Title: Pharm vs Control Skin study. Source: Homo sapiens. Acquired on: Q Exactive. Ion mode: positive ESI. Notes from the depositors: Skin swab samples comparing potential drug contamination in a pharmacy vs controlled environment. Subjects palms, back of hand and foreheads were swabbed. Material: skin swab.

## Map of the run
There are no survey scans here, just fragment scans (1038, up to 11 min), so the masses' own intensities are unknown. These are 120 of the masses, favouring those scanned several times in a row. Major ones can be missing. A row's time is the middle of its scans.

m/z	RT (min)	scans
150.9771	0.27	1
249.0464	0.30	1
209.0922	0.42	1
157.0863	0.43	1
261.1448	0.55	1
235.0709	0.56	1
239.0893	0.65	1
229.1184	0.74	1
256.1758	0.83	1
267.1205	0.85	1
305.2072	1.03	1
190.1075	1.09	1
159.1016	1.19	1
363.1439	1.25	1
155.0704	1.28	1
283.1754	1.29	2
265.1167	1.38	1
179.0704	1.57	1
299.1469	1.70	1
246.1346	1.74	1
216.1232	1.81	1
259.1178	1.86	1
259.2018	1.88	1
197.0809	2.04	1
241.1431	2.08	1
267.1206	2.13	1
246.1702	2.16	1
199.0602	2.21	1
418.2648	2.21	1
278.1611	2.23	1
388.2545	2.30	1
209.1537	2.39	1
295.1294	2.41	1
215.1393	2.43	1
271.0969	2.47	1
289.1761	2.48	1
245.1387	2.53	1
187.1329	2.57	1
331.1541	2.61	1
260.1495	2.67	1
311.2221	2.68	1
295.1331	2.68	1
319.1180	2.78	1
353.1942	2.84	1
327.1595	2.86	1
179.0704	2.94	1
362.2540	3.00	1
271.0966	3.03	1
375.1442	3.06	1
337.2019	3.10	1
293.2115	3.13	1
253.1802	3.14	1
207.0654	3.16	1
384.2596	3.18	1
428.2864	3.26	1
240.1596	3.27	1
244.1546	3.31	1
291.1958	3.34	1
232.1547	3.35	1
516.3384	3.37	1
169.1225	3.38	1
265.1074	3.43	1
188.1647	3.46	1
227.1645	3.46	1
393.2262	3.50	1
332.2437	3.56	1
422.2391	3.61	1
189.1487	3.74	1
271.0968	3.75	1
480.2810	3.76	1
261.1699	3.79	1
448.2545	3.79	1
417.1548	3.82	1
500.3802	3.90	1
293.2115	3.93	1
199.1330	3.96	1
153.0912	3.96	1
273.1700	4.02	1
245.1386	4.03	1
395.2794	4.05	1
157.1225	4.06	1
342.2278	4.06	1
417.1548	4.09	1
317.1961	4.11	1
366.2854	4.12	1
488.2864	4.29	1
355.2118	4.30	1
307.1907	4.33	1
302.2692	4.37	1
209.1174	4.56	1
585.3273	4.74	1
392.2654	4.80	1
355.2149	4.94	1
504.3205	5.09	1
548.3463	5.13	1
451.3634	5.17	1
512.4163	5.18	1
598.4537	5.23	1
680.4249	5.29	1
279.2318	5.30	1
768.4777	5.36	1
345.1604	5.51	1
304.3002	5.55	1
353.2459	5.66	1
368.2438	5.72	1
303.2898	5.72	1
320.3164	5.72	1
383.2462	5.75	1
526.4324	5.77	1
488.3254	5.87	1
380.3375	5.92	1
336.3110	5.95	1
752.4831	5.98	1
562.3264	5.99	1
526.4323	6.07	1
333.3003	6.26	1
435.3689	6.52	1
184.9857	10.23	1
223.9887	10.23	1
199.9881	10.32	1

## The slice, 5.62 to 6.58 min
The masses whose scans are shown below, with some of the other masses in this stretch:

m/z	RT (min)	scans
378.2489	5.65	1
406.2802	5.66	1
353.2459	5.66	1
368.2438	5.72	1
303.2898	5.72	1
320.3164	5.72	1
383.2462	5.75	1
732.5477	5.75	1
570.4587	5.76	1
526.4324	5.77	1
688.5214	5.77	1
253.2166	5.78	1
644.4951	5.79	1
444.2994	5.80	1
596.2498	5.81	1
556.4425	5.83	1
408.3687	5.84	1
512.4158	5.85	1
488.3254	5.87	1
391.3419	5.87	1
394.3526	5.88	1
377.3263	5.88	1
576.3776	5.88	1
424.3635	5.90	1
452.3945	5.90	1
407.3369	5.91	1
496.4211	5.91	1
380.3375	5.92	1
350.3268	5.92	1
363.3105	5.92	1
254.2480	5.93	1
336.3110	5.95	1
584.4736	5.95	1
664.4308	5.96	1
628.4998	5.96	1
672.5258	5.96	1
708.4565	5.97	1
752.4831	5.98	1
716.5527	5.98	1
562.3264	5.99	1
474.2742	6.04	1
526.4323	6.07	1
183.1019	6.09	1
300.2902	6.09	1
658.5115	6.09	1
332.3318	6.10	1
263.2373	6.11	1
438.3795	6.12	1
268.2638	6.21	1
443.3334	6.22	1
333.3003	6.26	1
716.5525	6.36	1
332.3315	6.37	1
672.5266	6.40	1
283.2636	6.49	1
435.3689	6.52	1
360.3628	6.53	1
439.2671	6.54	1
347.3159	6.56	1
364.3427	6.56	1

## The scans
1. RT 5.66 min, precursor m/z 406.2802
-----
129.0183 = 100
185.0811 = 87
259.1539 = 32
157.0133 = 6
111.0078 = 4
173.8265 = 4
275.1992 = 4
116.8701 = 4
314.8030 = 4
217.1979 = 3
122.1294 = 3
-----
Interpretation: Ion C20H40NO7+, likely [M+NH4]+ of C20H36O7; structure open. Estimated probability 0.99. Class: Carboxylic acids and derivatives.
Peaks: 111.0078 C5H3O3+; 129.0183 C5H5O4+; 157.0133 C6H5O5+; 185.0811 C9H13O4+; 259.1539 C13H23O5+
Possible structures for C20H36O7 [M+NH4]+ (probability): CCCCCCOC(=O)C(O)(CC(=O)OCCCC)CC(=O)OCCCC, p=28%; CCCCCCOC(=O)CC(O)(CC(=O)OCCCC)C(=O)OCCCC (in silico), p=15%; tributyl 2-ethoxypropane-1,2,3-tricarboxylate, CCCCOC(=O)CC(CC(=O)OCCCC)(OCC)C(=O)OCCCC, p=4%; other, p=53%

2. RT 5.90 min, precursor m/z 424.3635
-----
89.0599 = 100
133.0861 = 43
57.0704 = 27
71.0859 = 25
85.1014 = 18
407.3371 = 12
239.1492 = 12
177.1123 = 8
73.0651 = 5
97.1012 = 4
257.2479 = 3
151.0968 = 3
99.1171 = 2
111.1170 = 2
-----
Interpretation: [M+NH4]+ of C22H46O6; a weak lead is Laureth-5, CCCCCCCCCCCCOCCOCCOCCOCCOCCO or something close to it. Estimated probability 0.69. Class: Organooxygen compounds.
Peaks: 57.0704 C4H9+; 71.0859 C5H11+; 73.0651 C4H9O+; 85.1014 C6H13+; 239.1492 C10H23O6+; 407.3371 C22H47O6+ (loss of NH3)

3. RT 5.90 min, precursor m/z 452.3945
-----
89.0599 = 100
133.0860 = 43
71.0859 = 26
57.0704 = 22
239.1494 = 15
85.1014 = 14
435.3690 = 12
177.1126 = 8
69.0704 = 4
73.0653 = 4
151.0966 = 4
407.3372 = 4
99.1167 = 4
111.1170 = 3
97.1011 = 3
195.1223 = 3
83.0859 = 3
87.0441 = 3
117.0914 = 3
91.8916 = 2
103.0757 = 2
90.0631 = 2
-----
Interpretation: [M+NH4]+ of C24H50O6; a weak lead is CCCCCCCCCCCCCCOCCOCCOCCOCCOCCO or something close to it. Estimated probability 0.55. Class: Organooxygen compounds.
Peaks: 57.0704 C4H9+; 69.0704 C5H9+; 71.0859 C5H11+; 85.1014 C6H13+; 239.1494 C10H23O6+; 435.3690 C24H51O6+ (loss of NH3)

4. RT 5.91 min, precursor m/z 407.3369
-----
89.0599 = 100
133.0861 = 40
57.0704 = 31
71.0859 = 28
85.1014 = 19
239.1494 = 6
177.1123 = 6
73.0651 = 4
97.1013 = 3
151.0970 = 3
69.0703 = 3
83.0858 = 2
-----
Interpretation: Elutes with scan 2, and the two masses fit one molecule, C22H46O6, as [M+NH4]+ there and [M+H]+ here. So this ion is probably C22H47O6+.
Peaks: 57.0704 C4H9+; 71.0859 C5H11+; 73.0651 C4H9O+; 85.1014 C6H13+; 239.1494 C10H23O6+

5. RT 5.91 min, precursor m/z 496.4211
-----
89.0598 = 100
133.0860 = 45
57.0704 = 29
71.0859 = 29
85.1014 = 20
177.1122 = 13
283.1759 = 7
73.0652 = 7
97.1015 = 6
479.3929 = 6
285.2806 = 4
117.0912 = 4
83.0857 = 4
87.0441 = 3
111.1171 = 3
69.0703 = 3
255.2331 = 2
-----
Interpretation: [M+NH4]+ of C26H54O7; a weak lead is 3,6,9,12,15,18-Hexaoxadotriacontan-1-ol, CCCCCCCCCCCCCCOCCOCCOCCOCCOCCOCCO or something close to it. Estimated probability 0.59. Class: Organooxygen compounds.
Peaks: 57.0704 C4H9+; 71.0859 C5H11+; 73.0652 C4H9O+; 85.1014 C6H13+; 97.1015 C7H13+; 283.1759 C12H27O7+

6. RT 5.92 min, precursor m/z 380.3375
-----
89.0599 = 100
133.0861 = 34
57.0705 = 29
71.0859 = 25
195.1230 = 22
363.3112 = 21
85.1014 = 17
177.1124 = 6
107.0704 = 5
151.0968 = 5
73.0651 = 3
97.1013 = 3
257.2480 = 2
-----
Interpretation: [M+NH4]+ of C20H42O5; probably 3,6,9,12-Tetraoxatetracosan-1-ol, CCCCCCCCCCCCOCCOCCOCCOCCO or a near isomer. Estimated probability 0.81. Class: Organooxygen compounds.
Peaks: 57.0705 C4H9+; 71.0859 C5H11+; 85.1014 C6H13+; 107.0704 C4H11O3+; 151.0968 C6H15O4+; 195.1230 C8H19O5+; 363.3112 C20H43O5+ (loss of NH3)

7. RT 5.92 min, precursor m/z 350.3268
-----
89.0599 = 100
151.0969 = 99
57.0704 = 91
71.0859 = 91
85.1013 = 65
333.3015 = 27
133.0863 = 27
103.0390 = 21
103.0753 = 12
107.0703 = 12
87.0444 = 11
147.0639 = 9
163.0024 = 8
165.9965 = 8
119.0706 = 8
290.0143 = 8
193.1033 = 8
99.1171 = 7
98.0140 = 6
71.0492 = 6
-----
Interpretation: [M+NH4]+ of C19H40O4; a weak lead is 2-[2-(2-tridecoxyethoxy)ethoxy]ethanol, CCCCCCCCCCCCCOCCOCCOCCO or something close to it. Estimated probability 0.57. Class: Organooxygen compounds.
Peaks: 57.0704 C4H9+; 71.0492 C4H7O+; 71.0859 C5H11+; 85.1013 C6H13+; 87.0444 C4H7O2+; 99.1171 C7H15+; 103.0390 C4H7O3+; 103.0753 C5H11O2+; 107.0703 C4H11O3+; 119.0706 C5H11O3+; 151.0969 C6H15O4+

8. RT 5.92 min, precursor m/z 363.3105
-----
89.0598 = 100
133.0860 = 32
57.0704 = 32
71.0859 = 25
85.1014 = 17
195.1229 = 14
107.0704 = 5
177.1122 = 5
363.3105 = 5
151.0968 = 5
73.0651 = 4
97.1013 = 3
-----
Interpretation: Comes out with scan 6, and together they fit one molecule, C20H42O5, as [M+NH4]+ there and [M+H]+ here. C20H42O5, seen as [M+H]+. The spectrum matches 3,6,9,12-Tetraoxatetracosan-1-ol, C(COCCCCCCCCCCCC)OCCOCCOCCO (MSI level 2). Chain, branch and double-bond positions are not determined.
Peaks: 57.0704 C4H9+; 71.0859 C5H11+; 73.0651 C4H9O+; 85.1014 C6H13+; 97.1013 C7H13+; 107.0704 C4H11O3+; 151.0968 C6H15O4+; 195.1229 C8H19O5+; 363.3105 C20H43O5+ (precursor)

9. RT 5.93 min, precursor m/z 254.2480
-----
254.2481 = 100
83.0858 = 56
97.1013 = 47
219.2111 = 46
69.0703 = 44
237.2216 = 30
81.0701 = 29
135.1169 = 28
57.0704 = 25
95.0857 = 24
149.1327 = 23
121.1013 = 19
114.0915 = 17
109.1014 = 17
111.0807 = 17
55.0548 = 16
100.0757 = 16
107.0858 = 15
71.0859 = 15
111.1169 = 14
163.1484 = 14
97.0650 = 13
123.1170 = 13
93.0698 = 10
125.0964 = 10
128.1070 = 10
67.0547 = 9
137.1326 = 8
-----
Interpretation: Ion C16H32NO+, likely [M+H]+ of C16H31NO; structure open. Estimated probability 0.75. Class: Fatty Acyls.
Peaks: 55.0548 C4H7+; 57.0704 C4H9+; 67.0547 C5H7+; 69.0703 C5H9+; 71.0859 C5H11+; 81.0701 C6H9+; 83.0858 C6H11+; 93.0698 C7H9+; 95.0857 C7H11+; 97.0650 C6H9O+; 97.1013 C7H13+; 100.0757 C5H10NO+; 107.0858 C8H11+; 109.1014 C8H13+; 111.0807 C7H11O+; 111.1169 C8H15+; 114.0915 C6H12NO+; 121.1013 C9H13+; 123.1170 C9H15+; 125.0964 C8H13O+; 128.1070 C7H14NO+; 135.1169 C10H15+; 137.1326 C10H17+; 219.2111 C16H27+ (loss of H2O + NH3); 237.2216 C16H29O+ (loss of NH3); 254.2481 C16H32NO+ (precursor)

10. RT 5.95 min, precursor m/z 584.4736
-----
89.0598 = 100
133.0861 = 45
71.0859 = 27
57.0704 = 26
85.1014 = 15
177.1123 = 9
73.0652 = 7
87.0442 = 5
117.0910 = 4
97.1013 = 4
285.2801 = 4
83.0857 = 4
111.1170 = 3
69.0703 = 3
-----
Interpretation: [M+NH4]+ of C30H62O9; a weak lead is CCCCCCCCCCCCCCOCCOCCOCCOCCOCCOCCOCCOCCO or something close to it. Estimated probability 0.61. Class: Organooxygen compounds.
Peaks: 57.0704 C4H9+; 71.0859 C5H11+; 73.0652 C4H9O+; 85.1014 C6H13+; 87.0442 C4H7O2+; 89.0598 C4H9O2+; 97.1013 C7H13+; 117.0910 C6H13O2+; 133.0861 C6H13O3+; 177.1123 C8H17O4+

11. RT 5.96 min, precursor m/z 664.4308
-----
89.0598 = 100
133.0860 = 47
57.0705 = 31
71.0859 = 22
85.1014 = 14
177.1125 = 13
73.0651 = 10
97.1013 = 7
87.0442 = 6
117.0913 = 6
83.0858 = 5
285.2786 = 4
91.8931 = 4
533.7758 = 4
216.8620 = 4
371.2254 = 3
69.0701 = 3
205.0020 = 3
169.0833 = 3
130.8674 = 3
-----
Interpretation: Ion formula probably C30H66NO12S+. Estimated probability 0.50.
Peaks: 57.0705 C4H9+; 71.0859 C5H11+; 73.0651 C4H9O+; 83.0858 C6H11+; 85.1014 C6H13+; 87.0442 C4H7O2+; 89.0598 C4H9O2+; 97.1013 C7H13+; 117.0913 C6H13O2+; 133.0860 C6H13O3+; 177.1125 C8H17O4+; 285.2786 C18H37O2+
Possible structures for C30H62O12S [M+NH4]+ (probability): CCCCCCCCCCCCCCOCCOCCOCCOCCOCCOCCOCCOCCOS(=O)(=O)O, p=45%; other, p=55%

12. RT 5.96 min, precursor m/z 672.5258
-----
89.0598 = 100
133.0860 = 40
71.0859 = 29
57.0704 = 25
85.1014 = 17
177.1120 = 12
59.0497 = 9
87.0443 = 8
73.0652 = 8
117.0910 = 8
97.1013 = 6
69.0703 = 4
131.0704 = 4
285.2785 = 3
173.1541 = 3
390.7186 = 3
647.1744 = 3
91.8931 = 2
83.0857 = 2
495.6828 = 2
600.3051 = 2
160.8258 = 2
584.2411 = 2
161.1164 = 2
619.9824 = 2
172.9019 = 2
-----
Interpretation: [M+NH4]+ of C34H70O11; a weak lead is CCCCCCCCCCCCCCOCCOCCOCCOCCOCCOCCOCCOCCOCCOCCO or something close to it. Estimated probability 0.59. Class: Organooxygen compounds.
Peaks: 57.0704 C4H9+; 59.0497 C3H7O+; 69.0703 C5H9+; 71.0859 C5H11+; 73.0652 C4H9O+; 85.1014 C6H13+; 87.0443 C4H7O2+; 89.0598 C4H9O2+; 97.1013 C7H13+; 117.0910 C6H13O2+; 131.0704 C6H11O3+; 133.0860 C6H13O3+; 177.1120 C8H17O4+

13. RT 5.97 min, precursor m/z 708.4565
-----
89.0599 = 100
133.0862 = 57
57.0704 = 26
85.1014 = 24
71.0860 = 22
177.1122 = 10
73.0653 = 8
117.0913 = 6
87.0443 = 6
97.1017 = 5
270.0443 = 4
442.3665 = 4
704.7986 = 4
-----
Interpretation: [M+NH4]+ of C32H66O13S; a weak lead is CCCCCCCCCCCCCCOCCOCCOCCOCCOCCOCCOCCOCCOCCOS(=O)(=O)O or something close to it. Estimated probability 0.53. Class: Organic sulfuric acids and derivatives.
Peaks: 57.0704 C4H9+; 71.0860 C5H11+; 73.0653 C4H9O+; 85.1014 C6H13+; 87.0443 C4H7O2+; 89.0599 C4H9O2+; 97.1017 C7H13+; 117.0913 C6H13O2+; 133.0862 C6H13O3+; 177.1122 C8H17O4+; 270.0443 C11H12NO5S+

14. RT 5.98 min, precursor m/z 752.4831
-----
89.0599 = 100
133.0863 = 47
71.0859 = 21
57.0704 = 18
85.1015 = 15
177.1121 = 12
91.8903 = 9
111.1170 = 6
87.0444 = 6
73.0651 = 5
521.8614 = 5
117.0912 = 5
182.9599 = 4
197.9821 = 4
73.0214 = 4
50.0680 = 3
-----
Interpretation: [M+NH4]+ of C34H70O14S; a weak lead is CCCCCCCCCCCCCCOCCOCCOCCOCCOCCOCCOCCOCCOCCOCCOS(=O)(=O)O or something close to it. Estimated probability 0.64. Class: Organic sulfuric acids and derivatives.
Peaks: 57.0704 C4H9+; 71.0859 C5H11+; 73.0651 C4H9O+; 85.1015 C6H13+; 87.0444 C4H7O2+; 89.0599 C4H9O2+; 111.1170 C8H15+; 117.0912 C6H13O2+; 133.0863 C6H13O3+; 177.1121 C8H17O4+; 182.9599 C3H3O7S+

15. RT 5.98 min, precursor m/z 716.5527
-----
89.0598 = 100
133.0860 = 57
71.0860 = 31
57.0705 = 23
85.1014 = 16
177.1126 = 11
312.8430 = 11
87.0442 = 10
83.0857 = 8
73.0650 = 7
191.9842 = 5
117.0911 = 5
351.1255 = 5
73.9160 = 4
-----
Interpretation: [M+NH4]+ of C36H74O12; a weak lead is CCCCCCCCCCCCCCOCCOCCOCCOCCOCCOCCOCCOCCOCCOCCOCCO or something close to it. Estimated probability 0.57. Class: Organooxygen compounds.
Peaks: 57.0705 C4H9+; 71.0860 C5H11+; 73.0650 C4H9O+; 83.0857 C6H11+; 85.1014 C6H13+; 87.0442 C4H7O2+; 89.0598 C4H9O2+; 117.0911 C6H13O2+; 133.0860 C6H13O3+; 177.1126 C8H17O4+

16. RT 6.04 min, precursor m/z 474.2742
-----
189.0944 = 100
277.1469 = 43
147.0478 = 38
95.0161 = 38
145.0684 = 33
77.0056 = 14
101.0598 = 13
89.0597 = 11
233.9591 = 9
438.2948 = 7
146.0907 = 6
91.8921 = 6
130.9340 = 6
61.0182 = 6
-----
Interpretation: Small ions: 101.0598 C5H9O2+, 89.0597 C4H9O2+. No formula scored well. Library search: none.

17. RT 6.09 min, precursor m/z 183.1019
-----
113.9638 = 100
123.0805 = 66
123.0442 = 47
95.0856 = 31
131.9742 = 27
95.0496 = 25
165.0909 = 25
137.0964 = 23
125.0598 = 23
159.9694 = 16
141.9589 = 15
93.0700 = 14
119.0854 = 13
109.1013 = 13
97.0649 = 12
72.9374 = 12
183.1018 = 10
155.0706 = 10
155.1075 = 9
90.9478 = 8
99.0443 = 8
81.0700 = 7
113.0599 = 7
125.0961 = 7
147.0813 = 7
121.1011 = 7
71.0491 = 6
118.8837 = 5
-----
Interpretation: Ion C10H15O3+, likely [M+H]+ of C10H14O3; structure open. Estimated probability 0.80.
Peaks: 71.0491 C4H7O+; 81.0700 C6H9+; 93.0700 C7H9+ (loss of C3H6O3); 95.0496 C6H7O+ (loss of C4H8O2); 95.0856 C7H11+ (loss of C3H4O3); 97.0649 C6H9O+ (loss of C4H6O2); 99.0443 C5H7O2+ (loss of C5H8O); 109.1013 C8H13+ (loss of C2H2O3); 113.0599 C6H9O2+ (loss of C4H6O); 119.0854 C9H11+ (loss of CH2O2 + H2O); 121.1011 C9H13+ (loss of CH2O3); 123.0442 C7H7O2+ (loss of C3H8O); 123.0805 C8H11O+ (loss of C2H4O2); 125.0598 C7H9O2+ (loss of C3H6O); 125.0961 C8H13O+ (loss of C2H2O2); 137.0964 C9H13O+ (loss of CH2O2); 147.0813 C10H11O+ (loss of 2 H2O); 155.0706 C8H11O3+ (loss of C2H4); 155.1075 C9H15O2+ (loss of CO); 165.0909 C10H13O2+ (loss of H2O); 183.1018 C10H15O3+ (precursor)

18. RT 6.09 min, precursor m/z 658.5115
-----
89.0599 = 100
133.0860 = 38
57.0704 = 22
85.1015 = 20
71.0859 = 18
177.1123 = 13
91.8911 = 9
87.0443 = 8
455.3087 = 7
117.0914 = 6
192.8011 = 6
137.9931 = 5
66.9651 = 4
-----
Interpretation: [M+NH4]+ of C33H68O11; a weak lead is C13-Alcohol-10-ethoxylate, CCCCCCCCCCCCCOCCOCCOCCOCCOCCOCCOCCOCCOCCOCCO or something close to it. Estimated probability 0.52. Class: Organooxygen compounds.
Peaks: 57.0704 C4H9+; 71.0859 C5H11+; 85.1015 C6H13+; 87.0443 C4H7O2+; 89.0599 C4H9O2+; 117.0914 C6H13O2+; 133.0860 C6H13O3+; 177.1123 C8H17O4+
Possible structures for C33H68O11 [M+NH4]+ (probability): C13-Alcohol-10-ethoxylate, CCCCCCCCCCCCCOCCOCCOCCOCCOCCOCCOCCOCCOCCOCCO, p=38%; CC(C)CCCCCCCCCCOCCOCCOCCOCCOCCOCCOCCOCCOCCOCCO, p=4%; other, p=58%

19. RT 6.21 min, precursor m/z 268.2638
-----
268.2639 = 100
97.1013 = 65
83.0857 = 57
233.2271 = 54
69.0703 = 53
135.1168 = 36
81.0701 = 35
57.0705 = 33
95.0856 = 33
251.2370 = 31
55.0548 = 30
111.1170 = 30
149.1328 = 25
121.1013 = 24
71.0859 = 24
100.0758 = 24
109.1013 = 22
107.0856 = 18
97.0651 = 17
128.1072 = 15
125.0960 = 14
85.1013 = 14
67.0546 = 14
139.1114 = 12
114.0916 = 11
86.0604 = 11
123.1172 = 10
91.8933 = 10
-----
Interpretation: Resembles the [M+H]+ spectrum of FA 18:1 amide (m/z 282.2791); the precursor differs by -CH2. Ion C17H34NO+, neutral C17H33NO. Likely change: one CH2 fewer (demethylated form or lower homolog). Treat the relationship as a lead only.
Peaks: 55.0548 C4H7+; 57.0705 C4H9+; 67.0546 C5H7+; 69.0703 C5H9+; 71.0859 C5H11+; 81.0701 C6H9+; 83.0857 C6H11+; 85.1013 C6H13+; 86.0604 C4H8NO+; 95.0856 C7H11+; 97.0651 C6H9O+; 97.1013 C7H13+; 100.0758 C5H10NO+; 107.0856 C8H11+; 109.1013 C8H13+; 111.1170 C8H15+; 114.0916 C6H12NO+; 121.1013 C9H13+; 123.1172 C9H15+; 125.0960 C8H13O+; 128.1072 C7H14NO+; 135.1168 C10H15+; 139.1114 C9H15O+; 233.2271 C17H29+ (loss of H2O + NH3); 251.2370 C17H31O+ (loss of NH3); 268.2639 C17H34NO+ (precursor)

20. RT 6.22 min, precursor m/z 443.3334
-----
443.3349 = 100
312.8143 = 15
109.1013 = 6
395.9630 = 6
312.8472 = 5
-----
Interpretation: The ion is C23H48NaO6+. This ion alone may not settle the call.

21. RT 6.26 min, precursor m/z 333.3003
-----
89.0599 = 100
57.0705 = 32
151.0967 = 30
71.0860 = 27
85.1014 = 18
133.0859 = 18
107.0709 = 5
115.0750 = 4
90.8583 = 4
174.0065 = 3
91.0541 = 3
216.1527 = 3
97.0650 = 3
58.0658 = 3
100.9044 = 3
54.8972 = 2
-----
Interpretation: [M+H]+ of C19H40O4; a weak lead is 2-[2-(2-tridecoxyethoxy)ethoxy]ethanol, CCCCCCCCCCCCCOCCOCCOCCO or something close to it. Estimated probability 0.64. Class: Organooxygen compounds.
Peaks: 57.0705 C4H9+; 71.0860 C5H11+; 85.1014 C6H13+; 107.0709 C4H11O3+; 151.0967 C6H15O4+

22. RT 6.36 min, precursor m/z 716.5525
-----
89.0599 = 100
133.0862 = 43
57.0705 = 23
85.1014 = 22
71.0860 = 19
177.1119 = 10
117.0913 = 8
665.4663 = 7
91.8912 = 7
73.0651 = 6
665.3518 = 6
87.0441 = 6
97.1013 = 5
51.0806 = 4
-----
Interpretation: [M+NH4]+ of C36H74O12; a weak lead is CCCCCCCCCCCCCCOCCOCCOCCOCCOCCOCCOCCOCCOCCOCCOCCO or something close to it. Estimated probability 0.57. Class: Organooxygen compounds.
Peaks: 57.0705 C4H9+; 71.0860 C5H11+; 73.0651 C4H9O+; 85.1014 C6H13+; 87.0441 C4H7O2+; 89.0599 C4H9O2+; 97.1013 C7H13+; 117.0913 C6H13O2+; 133.0862 C6H13O3+; 177.1119 C8H17O4+

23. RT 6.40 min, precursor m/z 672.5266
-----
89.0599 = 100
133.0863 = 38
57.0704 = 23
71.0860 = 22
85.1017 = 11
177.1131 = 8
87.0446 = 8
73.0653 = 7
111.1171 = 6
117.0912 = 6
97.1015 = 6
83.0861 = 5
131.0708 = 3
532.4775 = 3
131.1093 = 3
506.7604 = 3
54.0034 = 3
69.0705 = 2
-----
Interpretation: [M+NH4]+ of C34H70O11; a weak lead is CCCCCCCCCCCCCCOCCOCCOCCOCCOCCOCCOCCOCCOCCOCCO or something close to it. Estimated probability 0.60. Class: Organooxygen compounds.
Peaks: 57.0704 C4H9+; 71.0860 C5H11+; 73.0653 C4H9O+; 83.0861 C6H11+; 85.1017 C6H13+; 87.0446 C4H7O2+; 89.0599 C4H9O2+; 97.1015 C7H13+; 111.1171 C8H15+; 117.0912 C6H13O2+; 133.0863 C6H13O3+; 177.1131 C8H17O4+

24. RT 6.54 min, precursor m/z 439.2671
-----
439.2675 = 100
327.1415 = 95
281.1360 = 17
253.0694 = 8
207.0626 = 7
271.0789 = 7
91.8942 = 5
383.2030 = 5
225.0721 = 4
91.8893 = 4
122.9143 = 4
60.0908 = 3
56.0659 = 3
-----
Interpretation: Ion C22H40NaO7+, likely [M+Na]+ of C22H40O7; structure open. Estimated probability 0.97. Class: Carboxylic acids and derivatives.
Peaks: 207.0626 C9H12NaO4+; 253.0694 C10H14NaO6+; 271.0789 C10H16NaO7+; 281.1360 C13H22NaO5+; 327.1415 C14H24NaO7+; 439.2675 C22H40NaO7+ (precursor)
Possible structures for C22H40O7 [M+Na]+ (probability): CCCCOC(=O)CC(O)(CC(=O)OCC(CC)CCCC)C(=O)OCCCC, p=49%; CCCCOC(=O)CC(O)(CC(=O)OCCCC)C(=O)OCC(CC)CCCC, p=9%; CCCCCCCCOC(=O)CC(O)(CC(=O)OCCCC)C(=O)OCCCC, p=7%; other, p=35%

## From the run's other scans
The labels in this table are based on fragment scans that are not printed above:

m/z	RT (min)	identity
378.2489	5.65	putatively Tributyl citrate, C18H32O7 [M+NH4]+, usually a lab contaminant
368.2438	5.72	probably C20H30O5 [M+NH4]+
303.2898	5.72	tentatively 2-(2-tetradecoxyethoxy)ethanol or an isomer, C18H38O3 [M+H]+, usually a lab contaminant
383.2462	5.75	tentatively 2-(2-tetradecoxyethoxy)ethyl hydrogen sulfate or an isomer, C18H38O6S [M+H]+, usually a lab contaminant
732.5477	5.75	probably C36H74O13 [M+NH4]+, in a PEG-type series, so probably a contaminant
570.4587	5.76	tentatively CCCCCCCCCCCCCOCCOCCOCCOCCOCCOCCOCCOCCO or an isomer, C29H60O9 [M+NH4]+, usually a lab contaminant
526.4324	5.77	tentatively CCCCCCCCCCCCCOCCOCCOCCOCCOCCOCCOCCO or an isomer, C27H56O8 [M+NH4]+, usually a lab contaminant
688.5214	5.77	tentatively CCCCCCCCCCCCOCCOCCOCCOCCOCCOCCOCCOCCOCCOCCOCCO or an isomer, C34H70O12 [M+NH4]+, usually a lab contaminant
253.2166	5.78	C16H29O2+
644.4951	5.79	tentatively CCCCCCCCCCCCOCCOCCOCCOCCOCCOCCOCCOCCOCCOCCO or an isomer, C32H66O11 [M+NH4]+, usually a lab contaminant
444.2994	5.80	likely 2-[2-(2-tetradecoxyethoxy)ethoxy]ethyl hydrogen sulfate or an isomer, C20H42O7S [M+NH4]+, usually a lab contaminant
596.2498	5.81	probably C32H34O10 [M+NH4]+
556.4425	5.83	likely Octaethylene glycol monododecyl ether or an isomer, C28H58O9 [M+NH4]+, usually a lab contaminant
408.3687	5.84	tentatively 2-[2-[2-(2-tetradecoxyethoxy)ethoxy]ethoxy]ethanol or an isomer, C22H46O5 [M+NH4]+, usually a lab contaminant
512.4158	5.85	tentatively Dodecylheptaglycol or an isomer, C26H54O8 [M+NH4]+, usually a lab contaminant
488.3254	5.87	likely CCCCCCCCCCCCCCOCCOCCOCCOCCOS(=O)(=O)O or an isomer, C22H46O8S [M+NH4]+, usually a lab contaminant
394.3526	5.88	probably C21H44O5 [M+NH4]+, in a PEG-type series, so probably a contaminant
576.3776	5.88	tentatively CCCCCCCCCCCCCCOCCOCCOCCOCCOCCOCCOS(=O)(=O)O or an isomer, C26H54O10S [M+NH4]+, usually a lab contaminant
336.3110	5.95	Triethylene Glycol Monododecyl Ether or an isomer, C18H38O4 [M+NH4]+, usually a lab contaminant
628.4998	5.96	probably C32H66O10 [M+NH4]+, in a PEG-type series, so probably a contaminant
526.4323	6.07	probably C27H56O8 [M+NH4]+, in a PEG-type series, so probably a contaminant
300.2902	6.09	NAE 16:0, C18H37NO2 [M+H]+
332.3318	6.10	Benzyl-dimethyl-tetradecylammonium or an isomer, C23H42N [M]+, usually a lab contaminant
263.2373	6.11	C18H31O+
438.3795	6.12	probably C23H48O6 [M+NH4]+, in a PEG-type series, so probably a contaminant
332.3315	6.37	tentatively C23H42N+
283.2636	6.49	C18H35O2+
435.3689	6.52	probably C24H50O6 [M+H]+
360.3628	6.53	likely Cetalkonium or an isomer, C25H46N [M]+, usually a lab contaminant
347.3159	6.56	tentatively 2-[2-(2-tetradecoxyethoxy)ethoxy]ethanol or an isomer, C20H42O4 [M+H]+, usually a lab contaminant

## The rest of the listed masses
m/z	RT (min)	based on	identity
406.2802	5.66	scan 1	probably C20H36O7 [M+NH4]+
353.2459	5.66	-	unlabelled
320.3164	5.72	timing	probably [M+NH4]+ of the molecule that gives 303.2898 (tentatively 2-(2-tetradecoxyethoxy)ethanol or an isomer), usually a lab contaminant
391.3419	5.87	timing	probably [M+H]+ of the molecule that gives 408.3687 (C22H46O5), usually a lab contaminant
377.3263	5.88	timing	probably [M+H]+ of the molecule that gives 394.3526 (C21H44O5), in a PEG-type series, so probably a contaminant
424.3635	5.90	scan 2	tentatively Laureth-5 or an isomer, C22H46O6 [M+NH4]+, usually a lab contaminant
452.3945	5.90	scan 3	tentatively CCCCCCCCCCCCCCOCCOCCOCCOCCOCCO or an isomer, C24H50O6 [M+NH4]+, usually a lab contaminant
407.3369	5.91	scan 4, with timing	probably [M+H]+ of the molecule that gives 424.3635 (tentatively Laureth-5 or an isomer), usually a lab contaminant
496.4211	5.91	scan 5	tentatively 3,6,9,12,15,18-Hexaoxadotriacontan-1-ol or an isomer, C26H54O7 [M+NH4]+, usually a lab contaminant
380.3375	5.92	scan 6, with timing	probably [M+NH4]+ of the molecule that gives 363.3105 (putatively 3,6,9,12-Tetraoxatetracosan-1-ol or an isomer), usually a lab contaminant
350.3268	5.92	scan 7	tentatively 2-[2-(2-tridecoxyethoxy)ethoxy]ethanol or an isomer, C19H40O4 [M+NH4]+, usually a lab contaminant
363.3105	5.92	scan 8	putatively 3,6,9,12-Tetraoxatetracosan-1-ol or an isomer, C20H42O5 [M+H]+, usually a lab contaminant
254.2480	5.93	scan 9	probably C16H31NO [M+H]+
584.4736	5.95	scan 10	tentatively CCCCCCCCCCCCCCOCCOCCOCCOCCOCCOCCOCCOCCO or an isomer, C30H62O9 [M+NH4]+, usually a lab contaminant
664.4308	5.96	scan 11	tentatively C30H66NO12S+
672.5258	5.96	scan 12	tentatively CCCCCCCCCCCCCCOCCOCCOCCOCCOCCOCCOCCOCCOCCOCCO or an isomer, C34H70O11 [M+NH4]+, usually a lab contaminant
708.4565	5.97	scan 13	tentatively CCCCCCCCCCCCCCOCCOCCOCCOCCOCCOCCOCCOCCOCCOS(=O)(=O)O or an isomer, C32H66O13S [M+NH4]+, usually a lab contaminant
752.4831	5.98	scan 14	tentatively CCCCCCCCCCCCCCOCCOCCOCCOCCOCCOCCOCCOCCOCCOCCOS(=O)(=O)O or an isomer, C34H70O14S [M+NH4]+, usually a lab contaminant
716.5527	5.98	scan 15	tentatively CCCCCCCCCCCCCCOCCOCCOCCOCCOCCOCCOCCOCCOCCOCCOCCO or an isomer, C36H74O12 [M+NH4]+, usually a lab contaminant
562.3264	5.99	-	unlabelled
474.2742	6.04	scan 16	unlabelled
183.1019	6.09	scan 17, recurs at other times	probably C10H14O3 [M+H]+ (perhaps background, or a peak's tail)
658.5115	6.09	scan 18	tentatively C13-Alcohol-10-ethoxylate or an isomer, C33H68O11 [M+NH4]+, usually a lab contaminant
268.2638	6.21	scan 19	probably C17H33NO [M+H]+
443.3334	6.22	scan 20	probably C23H48NaO6+
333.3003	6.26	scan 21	tentatively 2-[2-(2-tridecoxyethoxy)ethoxy]ethanol or an isomer, C19H40O4 [M+H]+, usually a lab contaminant
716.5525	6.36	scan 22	tentatively CCCCCCCCCCCCCCOCCOCCOCCOCCOCCOCCOCCOCCOCCOCCOCCO or an isomer, C36H74O12 [M+NH4]+, usually a lab contaminant
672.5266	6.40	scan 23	tentatively CCCCCCCCCCCCCCOCCOCCOCCOCCOCCOCCOCCOCCOCCOCCO or an isomer, C34H70O11 [M+NH4]+, usually a lab contaminant
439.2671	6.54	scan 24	probably C22H40O7 [M+Na]+
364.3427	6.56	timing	probably [M+NH4]+ of the molecule that gives 347.3159 (tentatively 2-[2-(2-tetradecoxyethoxy)ethoxy]ethanol or an isomer), usually a lab contaminant

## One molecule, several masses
- At 5.72 min, 2 masses probably come from one molecule, tentatively 2-(2-tetradecoxyethoxy)ethanol or an isomer (C18H38O3), usually a lab contaminant: 303.2898 [M+H]+ and 320.3164 [M+NH4]+.
- At 5.84 min, 2 masses probably come from one molecule, tentatively 2-[2-[2-(2-tetradecoxyethoxy)ethoxy]ethoxy]ethanol or an isomer (C22H46O5), usually a lab contaminant: 408.3687 [M+NH4]+ and 391.3419 [M+H]+.
- At 5.88 min, 2 masses probably come from one molecule, C21H44O5, in a PEG-type series, so probably a contaminant: 394.3526 [M+NH4]+ and 377.3263 [M+H]+.
- At 5.90 min, 2 masses probably come from one molecule, tentatively Laureth-5 or an isomer (C22H46O6), usually a lab contaminant: 424.3635 [M+NH4]+ and 407.3369 [M+H]+.
- At 5.92 min, 2 masses probably come from one molecule, putatively 3,6,9,12-Tetraoxatetracosan-1-ol or an isomer (C20H42O5), usually a lab contaminant: 363.3105 [M+H]+ and 380.3375 [M+NH4]+.
- At 6.56 min, 2 masses probably come from one molecule, tentatively 2-[2-(2-tetradecoxyethoxy)ethoxy]ethanol or an isomer (C20H42O4), usually a lab contaminant: 347.3159 [M+H]+ and 364.3427 [M+NH4]+.